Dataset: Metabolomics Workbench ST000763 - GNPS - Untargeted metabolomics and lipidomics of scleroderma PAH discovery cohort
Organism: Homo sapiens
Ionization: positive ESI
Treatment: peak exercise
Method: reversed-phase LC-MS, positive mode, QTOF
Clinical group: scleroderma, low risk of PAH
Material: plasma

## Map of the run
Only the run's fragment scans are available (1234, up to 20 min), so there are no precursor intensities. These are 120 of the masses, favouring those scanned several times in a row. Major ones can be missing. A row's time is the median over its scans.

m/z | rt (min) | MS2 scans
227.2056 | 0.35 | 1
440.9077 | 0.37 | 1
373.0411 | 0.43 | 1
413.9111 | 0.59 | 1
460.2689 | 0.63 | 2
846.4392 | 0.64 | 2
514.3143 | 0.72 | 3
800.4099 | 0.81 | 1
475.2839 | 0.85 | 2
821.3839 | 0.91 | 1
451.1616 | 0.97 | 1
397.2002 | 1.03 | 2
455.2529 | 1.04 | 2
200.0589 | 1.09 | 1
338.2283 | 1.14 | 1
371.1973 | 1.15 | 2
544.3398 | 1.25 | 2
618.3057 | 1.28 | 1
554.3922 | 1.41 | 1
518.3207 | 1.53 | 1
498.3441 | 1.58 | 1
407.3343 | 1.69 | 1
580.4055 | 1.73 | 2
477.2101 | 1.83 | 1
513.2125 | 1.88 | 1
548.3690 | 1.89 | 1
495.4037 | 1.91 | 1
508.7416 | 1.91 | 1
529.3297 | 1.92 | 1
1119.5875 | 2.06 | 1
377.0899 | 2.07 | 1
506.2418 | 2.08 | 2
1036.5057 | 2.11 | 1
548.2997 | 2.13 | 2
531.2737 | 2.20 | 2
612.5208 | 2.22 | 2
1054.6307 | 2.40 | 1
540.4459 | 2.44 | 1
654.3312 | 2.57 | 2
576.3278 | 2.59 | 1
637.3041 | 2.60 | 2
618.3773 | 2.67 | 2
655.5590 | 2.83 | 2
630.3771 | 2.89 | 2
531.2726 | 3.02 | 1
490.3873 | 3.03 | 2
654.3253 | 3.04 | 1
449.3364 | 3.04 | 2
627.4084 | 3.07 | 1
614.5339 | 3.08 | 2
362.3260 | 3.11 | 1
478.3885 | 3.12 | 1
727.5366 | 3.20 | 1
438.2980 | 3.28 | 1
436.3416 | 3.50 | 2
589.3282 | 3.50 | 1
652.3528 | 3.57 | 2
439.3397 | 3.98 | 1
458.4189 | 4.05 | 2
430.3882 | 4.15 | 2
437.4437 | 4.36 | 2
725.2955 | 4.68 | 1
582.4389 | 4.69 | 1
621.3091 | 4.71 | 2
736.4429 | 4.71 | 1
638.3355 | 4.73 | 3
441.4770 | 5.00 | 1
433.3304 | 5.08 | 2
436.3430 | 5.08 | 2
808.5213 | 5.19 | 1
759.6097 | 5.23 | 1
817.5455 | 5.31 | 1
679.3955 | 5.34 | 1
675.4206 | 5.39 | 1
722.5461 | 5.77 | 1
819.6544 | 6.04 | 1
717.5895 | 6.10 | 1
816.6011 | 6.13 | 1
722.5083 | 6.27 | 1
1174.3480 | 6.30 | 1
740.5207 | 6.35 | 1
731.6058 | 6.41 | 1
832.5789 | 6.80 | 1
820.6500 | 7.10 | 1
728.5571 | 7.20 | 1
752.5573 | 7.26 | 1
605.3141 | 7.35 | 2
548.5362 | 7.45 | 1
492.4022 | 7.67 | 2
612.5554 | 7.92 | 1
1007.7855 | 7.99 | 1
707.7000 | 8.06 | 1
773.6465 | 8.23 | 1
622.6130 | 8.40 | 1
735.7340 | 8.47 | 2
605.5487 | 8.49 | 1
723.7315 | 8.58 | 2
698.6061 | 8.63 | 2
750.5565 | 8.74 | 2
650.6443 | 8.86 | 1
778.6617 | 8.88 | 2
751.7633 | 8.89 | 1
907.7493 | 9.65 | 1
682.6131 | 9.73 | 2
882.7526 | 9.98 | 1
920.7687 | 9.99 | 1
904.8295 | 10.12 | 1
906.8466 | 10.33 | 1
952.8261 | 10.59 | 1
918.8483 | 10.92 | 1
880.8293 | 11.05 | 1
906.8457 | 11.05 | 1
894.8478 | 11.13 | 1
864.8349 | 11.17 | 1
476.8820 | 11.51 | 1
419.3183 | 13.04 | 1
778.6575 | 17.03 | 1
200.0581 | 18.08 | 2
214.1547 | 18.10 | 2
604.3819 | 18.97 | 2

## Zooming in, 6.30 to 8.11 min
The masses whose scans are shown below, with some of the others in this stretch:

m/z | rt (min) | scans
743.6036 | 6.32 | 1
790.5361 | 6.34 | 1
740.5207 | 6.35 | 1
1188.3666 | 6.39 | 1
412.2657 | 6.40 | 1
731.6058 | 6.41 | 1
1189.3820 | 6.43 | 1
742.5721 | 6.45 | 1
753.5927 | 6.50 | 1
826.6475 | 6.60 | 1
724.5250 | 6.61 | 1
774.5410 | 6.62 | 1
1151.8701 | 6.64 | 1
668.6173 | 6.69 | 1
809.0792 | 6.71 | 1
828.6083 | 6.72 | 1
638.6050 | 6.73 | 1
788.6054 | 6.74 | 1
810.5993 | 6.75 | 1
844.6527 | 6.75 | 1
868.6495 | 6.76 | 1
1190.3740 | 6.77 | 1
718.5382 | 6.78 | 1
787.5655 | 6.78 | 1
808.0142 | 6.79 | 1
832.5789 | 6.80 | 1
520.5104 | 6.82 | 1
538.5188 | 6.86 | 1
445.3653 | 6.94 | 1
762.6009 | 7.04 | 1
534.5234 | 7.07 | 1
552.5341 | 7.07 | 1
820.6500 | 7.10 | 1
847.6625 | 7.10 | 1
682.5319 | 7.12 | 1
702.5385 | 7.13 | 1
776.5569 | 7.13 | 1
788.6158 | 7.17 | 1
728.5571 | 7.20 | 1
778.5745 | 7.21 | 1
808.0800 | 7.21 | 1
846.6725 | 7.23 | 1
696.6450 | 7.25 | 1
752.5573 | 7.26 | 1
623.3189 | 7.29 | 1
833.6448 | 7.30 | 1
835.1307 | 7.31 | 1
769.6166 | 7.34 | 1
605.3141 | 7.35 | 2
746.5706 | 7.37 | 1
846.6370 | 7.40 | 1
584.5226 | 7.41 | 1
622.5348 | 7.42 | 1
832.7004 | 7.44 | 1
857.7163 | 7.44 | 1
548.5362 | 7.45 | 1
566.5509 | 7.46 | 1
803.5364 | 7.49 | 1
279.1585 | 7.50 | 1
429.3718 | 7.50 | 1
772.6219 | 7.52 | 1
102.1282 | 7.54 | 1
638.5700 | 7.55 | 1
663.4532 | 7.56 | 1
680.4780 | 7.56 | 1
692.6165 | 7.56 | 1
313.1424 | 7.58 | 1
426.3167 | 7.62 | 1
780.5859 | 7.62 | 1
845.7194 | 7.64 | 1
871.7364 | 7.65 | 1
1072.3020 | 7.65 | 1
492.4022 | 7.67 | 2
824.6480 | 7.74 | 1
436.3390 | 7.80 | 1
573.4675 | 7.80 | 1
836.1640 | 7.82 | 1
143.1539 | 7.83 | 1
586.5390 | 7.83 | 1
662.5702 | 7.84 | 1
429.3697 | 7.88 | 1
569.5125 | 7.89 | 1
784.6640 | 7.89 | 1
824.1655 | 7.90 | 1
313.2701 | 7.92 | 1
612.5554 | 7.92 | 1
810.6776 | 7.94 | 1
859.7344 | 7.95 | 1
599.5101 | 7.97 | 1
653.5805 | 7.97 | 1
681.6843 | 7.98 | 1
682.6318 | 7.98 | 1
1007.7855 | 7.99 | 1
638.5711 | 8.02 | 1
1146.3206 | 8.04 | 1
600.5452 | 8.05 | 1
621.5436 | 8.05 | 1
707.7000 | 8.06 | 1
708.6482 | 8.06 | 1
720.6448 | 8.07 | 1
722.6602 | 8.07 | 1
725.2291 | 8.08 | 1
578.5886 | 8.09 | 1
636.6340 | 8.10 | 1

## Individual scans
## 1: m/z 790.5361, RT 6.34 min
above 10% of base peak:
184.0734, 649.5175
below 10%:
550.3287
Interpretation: Ion formula probably C45H77NO8P+. (p = 0.83). Likely class: Glycerophospholipids.
Peak formulas, by exact mass:
  m/z 184.0734 C5H15NO4P+
  m/z 550.3287 C30H49NO6P+

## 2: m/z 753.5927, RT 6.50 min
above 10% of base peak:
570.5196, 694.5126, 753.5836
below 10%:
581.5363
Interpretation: Tentatively the lipid SM 36:1;O2 (C41H83N2O6P, [M+Na]+). (p = 0.57).
Peak formulas, by exact mass:
  m/z 694.5126 C38H74NNaO6P+ (C3H9N lost)
  m/z 753.5836 precursor

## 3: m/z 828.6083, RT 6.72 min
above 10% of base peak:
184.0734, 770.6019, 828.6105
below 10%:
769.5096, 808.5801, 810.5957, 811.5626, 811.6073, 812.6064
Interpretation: Tentatively the lipid PC 38:3;O (C46H86NO9P, [M+H]+). (p = 0.64).
Peak formulas, by exact mass:
  m/z 184.0734 C5H15NO4P+
  m/z 770.6019 C44H85NO7P+ (C2H2O2 lost)
  m/z 811.6073 C46H86NO8P+•
  m/z 828.6105 precursor

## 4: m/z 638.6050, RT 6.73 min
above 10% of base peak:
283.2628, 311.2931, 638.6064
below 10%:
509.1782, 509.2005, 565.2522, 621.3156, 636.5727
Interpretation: Ion formula probably C40H80NO4+. (p = 0.62).
Peak formulas, by exact mass:
  m/z 283.2628 C18H35O2+
  m/z 311.2931 C20H39O2+
  m/z 638.6064 precursor

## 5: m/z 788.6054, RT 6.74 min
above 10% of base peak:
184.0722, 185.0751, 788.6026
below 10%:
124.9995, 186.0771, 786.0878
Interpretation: Ion formula C44H85NO8P+; adduct and structure open. What was isolated is the M+2 isotope of that ion.

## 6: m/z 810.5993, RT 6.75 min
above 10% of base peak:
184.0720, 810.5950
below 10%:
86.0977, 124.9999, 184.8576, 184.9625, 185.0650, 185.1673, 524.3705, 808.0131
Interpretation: Appears at about the same time as scan 3, and together they fit one molecule, C46H86NO9P, as [M+H]+ there and [M+H-H2O]+ here. Going by this scan only: [M+H]+ of PC 38:4, C46H84NO8P (rule-based lipid annotation).
Peak formulas, by exact mass:
  m/z 124.9999 C2H6O4P+
  m/z 524.3705 C26H55NO7P+
  m/z 810.5950 precursor

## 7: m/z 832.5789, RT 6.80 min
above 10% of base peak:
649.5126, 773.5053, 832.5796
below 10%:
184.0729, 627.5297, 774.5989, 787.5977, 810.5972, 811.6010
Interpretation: Comes out with scan 6, and the two masses fit one molecule, C46H84NO8P, as [M+H]+ there and [M+Na]+ here. The ion is then C46H84NNaO8P+.
Peak formulas, by exact mass:
  m/z 773.5053 C43H75NaO8P+ (C3H9N lost)
  m/z 832.5796 precursor

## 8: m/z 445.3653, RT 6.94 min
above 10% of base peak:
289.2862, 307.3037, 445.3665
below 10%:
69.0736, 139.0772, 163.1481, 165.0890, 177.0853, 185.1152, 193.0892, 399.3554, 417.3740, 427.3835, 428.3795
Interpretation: Ion formula probably C29H49O3+. This scan alone may not settle the call.

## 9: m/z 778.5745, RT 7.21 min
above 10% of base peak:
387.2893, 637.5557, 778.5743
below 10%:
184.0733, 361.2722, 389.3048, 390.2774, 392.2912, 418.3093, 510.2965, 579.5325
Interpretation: Tentatively the lipid PE O-40:6 (C45H80NO7P, [M+H]+). (p = 0.55).
Peak formulas, by exact mass:
  m/z 184.0733 C5H15NO4P+
  m/z 361.2722 C23H37O3+
  m/z 387.2893 C25H39O3+
  m/z 389.3048 C25H41O3+
  m/z 392.2912 C20H43NO4P+
  m/z 510.2965 C27H45NO6P+
  m/z 579.5325 C37H71O4+ (C8H10NO3P lost)
  m/z 637.5557 C43H73O3+ (C2H8NO4P lost)
  m/z 778.5743 precursor

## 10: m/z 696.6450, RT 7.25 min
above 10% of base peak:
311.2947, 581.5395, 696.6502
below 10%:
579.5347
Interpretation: [M]+ of C43H86NO5; a weak lead is 2-hydroxyethyl-methyl-bis(2-octadecanoyloxyethyl)azanium, CCCCCCCCCCCCCCCCCC(=O)OCC[N+](C)(CCO)CCOC(=O)CCCCCCCCCCCCCCCCC or something close to it. (p = 0.51).
Peak formulas, by exact mass:
  m/z 311.2947 C20H39O2+
  m/z 579.5347 C37H71O4+ (C6H15NO lost)
  m/z 696.6502 precursor
Structure candidates, most likely first:
  2-hydroxyethyl-methyl-bis(2-octadecanoyloxyethyl)azanium, CCCCCCCCCCCCCCCCCC(=O)OCC[N+](C)(CCO)CCOC(=O)CCCCCCCCCCCCCCCCC as [M]+ (0.41)
  CCCCCCCCCCCCCCCCCC(=O)OCCN(CCCO)CCOC(=O)CCCCCCCCCCCCCCCCC as [M+H]+ (0.07)
  none of these (0.52)

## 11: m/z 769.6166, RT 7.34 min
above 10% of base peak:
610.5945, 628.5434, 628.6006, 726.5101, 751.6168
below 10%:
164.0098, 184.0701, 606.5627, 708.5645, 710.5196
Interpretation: Ion formula C44H86N2O6P+; adduct and structure open.

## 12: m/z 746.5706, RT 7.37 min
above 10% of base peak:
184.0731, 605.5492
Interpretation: Ion formula C41H81NO8P+; adduct and structure open. (p = 1.00). Likely class: Glycerophospholipids.
Peak formulas, by exact mass:
  m/z 184.0731 C5H15NO4P+
  m/z 605.5492 C39H73O4+ (C2H8NO4P lost)

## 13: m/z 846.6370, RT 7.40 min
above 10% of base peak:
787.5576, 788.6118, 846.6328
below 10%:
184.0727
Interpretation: Ion C50H89NO7P+, likely [M+H]+ of C50H88NO7P; structure open. (p = 0.81).
Peak formulas, by exact mass:
  m/z 184.0727 C5H15NO4P+
  m/z 788.6118 C48H85O6P+•
  m/z 846.6328 precursor

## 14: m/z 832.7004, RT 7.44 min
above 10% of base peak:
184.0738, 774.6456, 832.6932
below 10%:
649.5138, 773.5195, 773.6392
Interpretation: Tentatively the lipid SM 42:1;O3 (C47H95N2O7P, [M+H]+). What was isolated is the M+1 isotope of that ion. (p = 0.54)

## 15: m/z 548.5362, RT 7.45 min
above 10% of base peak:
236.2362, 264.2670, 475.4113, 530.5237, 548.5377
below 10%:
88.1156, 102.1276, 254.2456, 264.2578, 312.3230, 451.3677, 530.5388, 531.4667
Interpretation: Ion formula probably C36H70NO2+. This scan alone may not settle the call.

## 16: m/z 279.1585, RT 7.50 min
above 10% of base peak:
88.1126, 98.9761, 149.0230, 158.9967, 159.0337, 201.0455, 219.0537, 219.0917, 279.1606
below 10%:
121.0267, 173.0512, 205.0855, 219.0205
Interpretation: Reads as calcium adduct ion (CaC10H27N2O4+). (p = 0.73)

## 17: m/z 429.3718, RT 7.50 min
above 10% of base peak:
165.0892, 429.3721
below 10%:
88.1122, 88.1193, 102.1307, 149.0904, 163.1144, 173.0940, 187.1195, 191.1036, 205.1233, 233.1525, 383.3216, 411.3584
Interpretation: Ion formula probably C29H49O2+.

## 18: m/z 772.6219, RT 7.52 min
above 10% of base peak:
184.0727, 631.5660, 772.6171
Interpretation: Probably PC O-36:2, C44H86NO7P, as [M+H]+. (p = 0.78).
Peak formulas, by exact mass:
  m/z 184.0727 C5H15NO4P+
  m/z 631.5660 C41H75O4+
  m/z 772.6171 precursor

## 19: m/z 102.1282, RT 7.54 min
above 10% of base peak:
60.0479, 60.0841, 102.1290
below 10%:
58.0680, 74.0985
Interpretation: Ion formula probably C6H16N+.

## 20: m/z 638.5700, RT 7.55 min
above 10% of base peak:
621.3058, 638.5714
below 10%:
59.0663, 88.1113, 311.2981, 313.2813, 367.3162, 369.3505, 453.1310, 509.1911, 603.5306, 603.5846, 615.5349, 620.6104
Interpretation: Ion formula probably C39H76NO5+.

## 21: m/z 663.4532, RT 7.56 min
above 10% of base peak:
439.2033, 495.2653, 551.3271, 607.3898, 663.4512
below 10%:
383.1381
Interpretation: Level 2: Tris(2,4-di-tert-butylphenyl)phosphate | C42H63O4P | [M+H]+ | CC(C)(C)c1ccc(OP(=O)(Oc2ccc(C(C)(C)C)cc2C(C)(C)C)Oc2ccc(C(C)(C)C)cc2C(C)(C)C)c(C(C)(C)C)c1 A positional isomer or stereoisomer could give the same spectrum. Class: Organic acids and derivatives / Organic phosphoric acids and derivatives.
Peak formulas, by exact mass:
  m/z 439.2033 C26H32O4P+
  m/z 495.2653 C30H40O4P+ (C12H24 lost)
  m/z 551.3271 C34H48O4P+ (C8H16 lost)
  m/z 607.3898 C38H56O4P+ (C4H8 lost)
  m/z 663.4512 precursor

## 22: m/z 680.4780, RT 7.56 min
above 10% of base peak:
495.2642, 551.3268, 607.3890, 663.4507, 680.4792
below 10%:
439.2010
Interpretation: Elutes with scan 21, and together they fit one molecule, C42H63O4P, as [M+H]+ there and [M+NH4]+ here. [M+NH4]+ of C42H63O4P, probably Tris(2,4-di-tert-butylphenyl)phosphate, CC(C)(C)c1ccc(OP(=O)(Oc2ccc(C(C)(C)C)cc2C(C)(C)C)Oc2ccc(C(C)(C)C)cc2C(C)(C)C)c(C(C)(C)C)c1. (p = 0.73). Likely class: Organic phosphoric acids and derivatives.
Peak formulas, by exact mass:
  m/z 439.2010 C26H32O4P+
  m/z 495.2642 C30H40O4P+ (C12H27N lost)
  m/z 551.3268 C34H48O4P+ (C8H19N lost)
  m/z 607.3890 C38H56O4P+ (C4H11N lost)
  m/z 663.4507 C42H64O4P+ (NH3 lost)
  m/z 680.4792 precursor
Structure candidates for C42H63O4P [M+NH4]+, most likely first:
  Tris(2,4-di-tert-butylphenyl)phosphate, CC(C)(C)c1ccc(OP(=O)(Oc2ccc(C(C)(C)C)cc2C(C)(C)C)Oc2ccc(C(C)(C)C)cc2C(C)(C)C)c(C(C)(C)C)c1 (0.73)
  tris(3,5-ditert-butylphenyl) phosphate, CC(C)(C)c1cc(OP(=O)(Oc2cc(C(C)(C)C)cc(C(C)(C)C)c2)Oc2cc(C(C)(C)C)cc(C(C)(C)C)c2)cc(C(C)(C)C)c1 (0.04)
  none of these (0.23)

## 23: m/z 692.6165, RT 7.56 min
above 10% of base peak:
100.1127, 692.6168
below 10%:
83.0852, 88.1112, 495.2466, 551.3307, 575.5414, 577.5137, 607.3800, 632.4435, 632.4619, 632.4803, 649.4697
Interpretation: Ion formula probably C43H82NO5+. This scan alone may not settle the call. (p = 0.86).
Peak formulas, by exact mass:
  m/z 83.0852 C6H11+
  m/z 88.1112 C5H14N+
  m/z 100.1127 C6H14N+
  m/z 575.5414 C38H71O3+ (C5H11NO2 lost)
  m/z 692.6168 precursor
Structure candidates for C43H81NO5 [M+H]+, most likely first:
  CCCCCCCC(=CC(=O)OCCCCCCN(CCCO)CCCCCCOC(=O)C=C(CCCC)CCCCCCC)CCCC (0.18)
  CCCCCCCCC(=CC(=O)OCCCCCCN(CCCO)CCCCCCOC(=O)C=C(CCC)CCCCCCCC)CCC (0.06)
  C#CCCCCCCCCCOC(=O)OCCCCN(CC)CCCCCCCC(=O)OC(CCCCCCCC)CCCCCCCC (0.06)
  CCCCCCCCC(=CC(=O)OCCCCCN(CCCO)CCCCCOC(=O)C=C(CCCC)CCCCCCCC)CCCC (0.03)
  none of these (0.67)

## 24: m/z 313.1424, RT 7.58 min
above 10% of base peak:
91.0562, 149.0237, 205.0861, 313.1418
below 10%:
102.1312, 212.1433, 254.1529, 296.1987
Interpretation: [M+H]+ of C19H20O4; probably Benzyl butyl phthalate, CCCCOC(=O)c1ccccc1C(=O)OCc1ccccc1 or a near isomer. (p = 0.80). Likely class: Benzene and substituted derivatives. This scan alone may not settle the call.
Peak formulas, by exact mass:
  m/z 149.0237 C8H5O3+ (C11H16O lost)
  m/z 205.0861 C12H13O3+ (C7H8O lost)
  m/z 313.1418 precursor

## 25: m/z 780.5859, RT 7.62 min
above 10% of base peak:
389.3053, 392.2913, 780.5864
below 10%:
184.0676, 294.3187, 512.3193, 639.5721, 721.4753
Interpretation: Tentatively the lipid PE O-40:5 (C45H82NO7P, [M+H]+). (p = 0.52).
Peak formulas, by exact mass:
  m/z 389.3053 C25H41O3+
  m/z 392.2913 C20H43NO4P+
  m/z 639.5721 C43H75O3+ (C2H8NO4P lost)
  m/z 780.5864 precursor

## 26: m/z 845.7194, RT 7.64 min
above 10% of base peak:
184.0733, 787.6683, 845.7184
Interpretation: Ion formula probably C48H97N2O9+. Another ion of the same compound would help confirm this. (p = 0.57).
Peak formulas, by exact mass:
  m/z 787.6683 C46H91O9+ (C2H6N2 lost)
  m/z 845.7184 precursor

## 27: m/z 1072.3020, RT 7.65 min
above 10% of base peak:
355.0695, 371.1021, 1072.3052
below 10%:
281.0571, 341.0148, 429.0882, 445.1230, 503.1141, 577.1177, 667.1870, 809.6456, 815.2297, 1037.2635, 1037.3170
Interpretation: Reads as siloxane background ion. (p = 0.95)

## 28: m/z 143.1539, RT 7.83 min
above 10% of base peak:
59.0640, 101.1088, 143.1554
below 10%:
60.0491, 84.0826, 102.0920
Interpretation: Ion formula probably C8H19N2+. The call may need more than this one scan.

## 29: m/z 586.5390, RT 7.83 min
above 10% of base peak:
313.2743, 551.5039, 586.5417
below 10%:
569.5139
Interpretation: Lipid: DG 16:0_16:0 (C35H68O5, [M+NH4]+). The spectrum gives chain length, not branching or attachment site.
Peak formulas, by exact mass:
  m/z 313.2743 C19H37O3+
  m/z 551.5039 C35H67O4+ (H2O + NH3 lost)
  m/z 569.5139 C35H69O5+ (NH3 lost)
  m/z 586.5417 precursor

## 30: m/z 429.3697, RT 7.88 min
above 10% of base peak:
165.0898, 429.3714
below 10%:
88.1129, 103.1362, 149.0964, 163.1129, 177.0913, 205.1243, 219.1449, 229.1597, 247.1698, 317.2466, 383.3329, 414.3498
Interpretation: Ion formula C29H49O2+; adduct and structure open. This scan alone may not settle the call.

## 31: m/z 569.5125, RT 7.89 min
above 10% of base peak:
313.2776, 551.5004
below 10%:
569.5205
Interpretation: Elutes with scan 29, and the two masses fit one molecule, C35H68O5, as [M+NH4]+ there and [M+H]+ here. That would make the ion C35H69O5+.
Peak formulas, by exact mass:
  m/z 551.5004 C35H67O4+ (H2O lost)
  m/z 569.5205 precursor

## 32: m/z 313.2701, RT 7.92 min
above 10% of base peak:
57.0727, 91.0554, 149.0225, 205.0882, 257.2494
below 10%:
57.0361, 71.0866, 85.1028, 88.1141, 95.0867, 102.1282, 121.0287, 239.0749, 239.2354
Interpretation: Small ions: 102.1282 C6H16N+, 91.0554 C7H7+, 71.0866 C5H11+.

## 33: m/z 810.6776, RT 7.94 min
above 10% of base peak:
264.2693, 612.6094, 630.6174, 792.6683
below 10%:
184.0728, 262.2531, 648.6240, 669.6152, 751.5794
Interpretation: Tentatively the lipid HexCer 42:2;O2 (C48H91NO8, [M+H]+). (p = 0.55).
Peak formulas, by exact mass:
  m/z 262.2531 C18H32N+
  m/z 264.2693 C18H34N+
  m/z 612.6094 C42H78NO+ (C6H14O7 lost)
  m/z 630.6174 C42H80NO2+ (C6H12O6 lost)
  m/z 669.6152 C45H81O3+
  m/z 792.6683 C48H90NO7+ (H2O lost)

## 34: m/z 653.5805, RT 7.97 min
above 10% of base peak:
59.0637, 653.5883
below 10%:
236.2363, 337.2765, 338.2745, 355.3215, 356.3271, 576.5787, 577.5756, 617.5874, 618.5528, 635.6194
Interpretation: Ion formula probably C39H77N2O5+. This scan alone may not settle the call.

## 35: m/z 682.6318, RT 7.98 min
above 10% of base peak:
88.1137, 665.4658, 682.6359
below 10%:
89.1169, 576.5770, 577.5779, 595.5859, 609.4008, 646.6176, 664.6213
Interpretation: Ion formula C42H84NO5+; adduct and structure open. This scan alone may not settle the call.

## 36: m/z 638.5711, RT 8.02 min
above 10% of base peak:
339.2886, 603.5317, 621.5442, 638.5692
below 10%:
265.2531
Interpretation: Lipid: DG 18:1_18:1 (C39H72O5, [M+NH4]+).
Peak formulas, by exact mass:
  m/z 265.2531 C18H33O+
  m/z 339.2886 C21H39O3+
  m/z 603.5317 C39H71O4+ (H2O + NH3 lost)
  m/z 621.5442 C39H73O5+ (NH3 lost)
  m/z 638.5692 precursor

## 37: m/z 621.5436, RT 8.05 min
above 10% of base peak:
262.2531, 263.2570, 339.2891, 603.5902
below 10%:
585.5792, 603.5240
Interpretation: Elutes with scan 36, and the two masses fit one molecule, C39H72O5, as [M+NH4]+ there and [M+H]+ here. The ion is then C39H73O5+.

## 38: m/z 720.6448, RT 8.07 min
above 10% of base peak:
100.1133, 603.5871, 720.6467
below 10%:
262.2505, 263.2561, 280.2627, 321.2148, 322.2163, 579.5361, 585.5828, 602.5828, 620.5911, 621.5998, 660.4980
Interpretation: Ion formula probably C45H86NO5+. (p = 0.78).
Peak formulas, by exact mass:
  m/z 280.2627 C18H34NO+
  m/z 579.5361 C37H71O4+ (C8H15NO lost)
  m/z 585.5828 C37H77O4+ (C8H9NO lost)
  m/z 602.5828 C44H74+•
  m/z 603.5871 C44H75+
  m/z 621.5998 C44H77O+
  m/z 720.6467 precursor

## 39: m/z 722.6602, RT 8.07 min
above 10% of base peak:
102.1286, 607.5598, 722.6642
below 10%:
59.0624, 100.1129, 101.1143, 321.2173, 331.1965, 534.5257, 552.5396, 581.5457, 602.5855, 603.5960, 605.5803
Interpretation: Small ions: 102.1286 C6H16N+, 100.1129 C6H14N+.

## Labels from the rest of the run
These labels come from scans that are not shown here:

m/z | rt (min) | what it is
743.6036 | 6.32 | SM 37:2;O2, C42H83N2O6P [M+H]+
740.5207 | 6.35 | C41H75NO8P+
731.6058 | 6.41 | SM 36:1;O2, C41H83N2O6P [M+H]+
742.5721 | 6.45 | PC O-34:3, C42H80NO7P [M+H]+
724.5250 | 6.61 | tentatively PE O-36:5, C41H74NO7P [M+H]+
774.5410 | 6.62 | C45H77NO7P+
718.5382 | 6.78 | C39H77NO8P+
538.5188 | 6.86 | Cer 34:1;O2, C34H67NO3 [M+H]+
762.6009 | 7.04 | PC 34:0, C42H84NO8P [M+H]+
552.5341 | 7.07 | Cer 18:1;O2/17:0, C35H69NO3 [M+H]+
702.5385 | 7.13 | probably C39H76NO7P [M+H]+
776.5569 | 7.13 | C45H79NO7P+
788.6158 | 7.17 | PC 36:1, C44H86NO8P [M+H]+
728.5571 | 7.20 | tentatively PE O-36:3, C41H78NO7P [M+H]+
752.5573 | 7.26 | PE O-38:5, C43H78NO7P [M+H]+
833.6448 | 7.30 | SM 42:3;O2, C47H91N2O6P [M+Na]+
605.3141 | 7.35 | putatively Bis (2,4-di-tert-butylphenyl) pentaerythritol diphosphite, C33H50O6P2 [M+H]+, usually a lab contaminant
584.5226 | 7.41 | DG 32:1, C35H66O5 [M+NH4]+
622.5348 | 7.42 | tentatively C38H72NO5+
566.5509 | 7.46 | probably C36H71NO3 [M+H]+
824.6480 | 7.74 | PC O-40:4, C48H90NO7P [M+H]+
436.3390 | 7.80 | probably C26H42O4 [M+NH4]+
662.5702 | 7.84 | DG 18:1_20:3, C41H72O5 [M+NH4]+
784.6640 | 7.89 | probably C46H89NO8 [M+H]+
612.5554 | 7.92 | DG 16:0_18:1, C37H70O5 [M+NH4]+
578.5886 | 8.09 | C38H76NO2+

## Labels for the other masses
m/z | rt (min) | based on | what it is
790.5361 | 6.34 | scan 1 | tentatively C45H77NO8P+
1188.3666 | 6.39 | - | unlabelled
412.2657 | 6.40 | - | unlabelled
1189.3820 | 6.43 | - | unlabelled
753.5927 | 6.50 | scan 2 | tentatively SM 36:1;O2, C41H83N2O6P [M+Na]+
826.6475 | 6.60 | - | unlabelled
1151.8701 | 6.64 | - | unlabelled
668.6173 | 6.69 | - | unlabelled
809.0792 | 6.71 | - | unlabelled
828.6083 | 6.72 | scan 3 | tentatively PC 38:3;O, C46H86NO9P [M+H]+
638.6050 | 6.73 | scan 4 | tentatively C40H80NO4+
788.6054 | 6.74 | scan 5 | perhaps an isotope peak of C44H85NO8P+
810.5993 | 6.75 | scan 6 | PC 38:4, C46H84NO8P [M+H]+
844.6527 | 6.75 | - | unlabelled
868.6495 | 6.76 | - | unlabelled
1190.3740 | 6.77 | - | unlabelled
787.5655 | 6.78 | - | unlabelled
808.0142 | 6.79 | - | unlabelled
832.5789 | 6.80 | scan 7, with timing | probably [M+Na]+ of the molecule that gives 810.5993 (PC 38:4)
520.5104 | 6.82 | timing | probably [M+H-H2O]+ of the molecule that gives 538.5188 (Cer 34:1;O2)
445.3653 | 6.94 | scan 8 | tentatively C29H49O3+
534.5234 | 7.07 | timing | probably [M+H-H2O]+ of the molecule that gives 552.5341 (Cer 18:1;O2/17:0)
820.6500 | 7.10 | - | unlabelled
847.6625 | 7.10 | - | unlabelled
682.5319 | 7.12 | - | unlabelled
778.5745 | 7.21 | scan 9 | tentatively PE O-40:6, C45H80NO7P [M+H]+
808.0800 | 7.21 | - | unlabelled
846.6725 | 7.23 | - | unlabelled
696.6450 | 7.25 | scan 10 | tentatively 2-hydroxyethyl-methyl-bis(2-octadecanoyloxyethyl)azanium or an isomer, C43H86NO5 [M]+, usually a lab contaminant
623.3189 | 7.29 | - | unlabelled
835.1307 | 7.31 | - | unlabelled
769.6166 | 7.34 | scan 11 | probably C44H86N2O6P+
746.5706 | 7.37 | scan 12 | C41H81NO8P+
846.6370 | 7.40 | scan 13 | probably C50H88NO7P [M+H]+
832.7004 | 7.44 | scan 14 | perhaps an isotope peak of C47H96N2O7P+
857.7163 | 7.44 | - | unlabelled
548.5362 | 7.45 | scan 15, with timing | probably [M+H-H2O]+ of the molecule that gives 566.5509 (C36H71NO3)
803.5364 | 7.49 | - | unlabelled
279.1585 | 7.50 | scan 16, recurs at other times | probably a calcium adduct ion (perhaps background, or a peak's tail)
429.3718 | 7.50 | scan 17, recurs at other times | tentatively C29H49O2+ (perhaps background, or a peak's tail)
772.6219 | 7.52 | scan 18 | likely PC O-36:2, C44H86NO7P [M+H]+
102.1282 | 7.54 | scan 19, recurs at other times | tentatively C6H16N+ (perhaps background, or a peak's tail)
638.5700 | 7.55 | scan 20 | tentatively C39H76NO5+
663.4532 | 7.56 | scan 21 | putatively Tris(2,4-di-tert-butylphenyl)phosphate, C42H63O4P [M+H]+, usually a lab contaminant
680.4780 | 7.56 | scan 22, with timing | probably [M+NH4]+ of the molecule that gives 663.4532 (putatively Tris(2,4-di-tert-butylphenyl)phosphate), usually a lab contaminant
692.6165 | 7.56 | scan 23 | tentatively C43H82NO5+
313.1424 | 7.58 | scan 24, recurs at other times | likely Benzyl butyl phthalate or an isomer, C19H20O4 [M+H]+, usually a lab contaminant (perhaps background, or a peak's tail)
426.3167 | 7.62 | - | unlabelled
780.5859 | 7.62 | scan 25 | tentatively PE O-40:5, C45H82NO7P [M+H]+
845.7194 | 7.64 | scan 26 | tentatively C48H97N2O9+
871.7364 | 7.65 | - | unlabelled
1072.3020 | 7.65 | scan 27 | probably a siloxane background ion
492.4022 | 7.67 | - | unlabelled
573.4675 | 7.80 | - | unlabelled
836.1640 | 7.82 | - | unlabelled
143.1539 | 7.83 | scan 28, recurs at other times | tentatively C8H19N2+ (perhaps background, or a peak's tail)
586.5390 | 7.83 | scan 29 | DG 16:0_16:0, C35H68O5 [M+NH4]+
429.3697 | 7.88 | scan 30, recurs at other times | probably C29H49O2+ (perhaps background, or a peak's tail)
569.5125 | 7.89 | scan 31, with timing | probably [M+H]+ of the molecule that gives 586.5390 (DG 16:0_16:0)
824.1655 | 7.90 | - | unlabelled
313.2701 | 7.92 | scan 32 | unlabelled
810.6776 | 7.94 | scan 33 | tentatively HexCer 42:2;O2, C48H91NO8 [M+H]+
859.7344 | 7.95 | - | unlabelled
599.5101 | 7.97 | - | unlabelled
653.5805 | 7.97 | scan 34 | tentatively C39H77N2O5+
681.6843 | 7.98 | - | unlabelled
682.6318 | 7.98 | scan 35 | probably C42H84NO5+
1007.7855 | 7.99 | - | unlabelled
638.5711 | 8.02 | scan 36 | DG 18:1_18:1, C39H72O5 [M+NH4]+
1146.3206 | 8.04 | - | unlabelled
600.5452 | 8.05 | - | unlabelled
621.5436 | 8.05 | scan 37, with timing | probably [M+H]+ of the molecule that gives 638.5711 (DG 18:1_18:1)
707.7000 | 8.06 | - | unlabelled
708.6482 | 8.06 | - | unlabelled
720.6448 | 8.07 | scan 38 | tentatively C45H86NO5+
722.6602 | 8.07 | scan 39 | unlabelled
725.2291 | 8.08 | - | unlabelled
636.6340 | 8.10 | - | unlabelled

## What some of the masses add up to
- At 6.75 min, 2 masses probably come from one molecule, PC 38:4 (C46H84NO8P): 810.5993 [M+H]+ and 832.5789 [M+Na]+.
- At 6.86 min, 2 masses probably come from one molecule, Cer 34:1;O2 (C34H67NO3): 538.5188 [M+H]+ and 520.5104 [M+H-H2O]+.
- At 7.07 min, 2 masses probably come from one molecule, Cer 18:1;O2/17:0 (C35H69NO3): 552.5341 [M+H]+ and 534.5234 [M+H-H2O]+.
- At 7.46 min, 2 masses probably come from one molecule, C36H71NO3: 566.5509 [M+H]+ and 548.5362 [M+H-H2O]+.
- At 7.56 min, 2 masses probably come from one molecule, putatively Tris(2,4-di-tert-butylphenyl)phosphate (C42H63O4P), usually a lab contaminant: 663.4532 [M+H]+ and 680.4780 [M+NH4]+.
- At 7.83 min, 2 masses probably come from one molecule, DG 16:0_16:0 (C35H68O5): 586.5390 [M+NH4]+ and 569.5125 [M+H]+.
- At 8.02 min, 2 masses probably come from one molecule, DG 18:1_18:1 (C39H72O5): 638.5711 [M+NH4]+ and 621.5436 [M+H]+.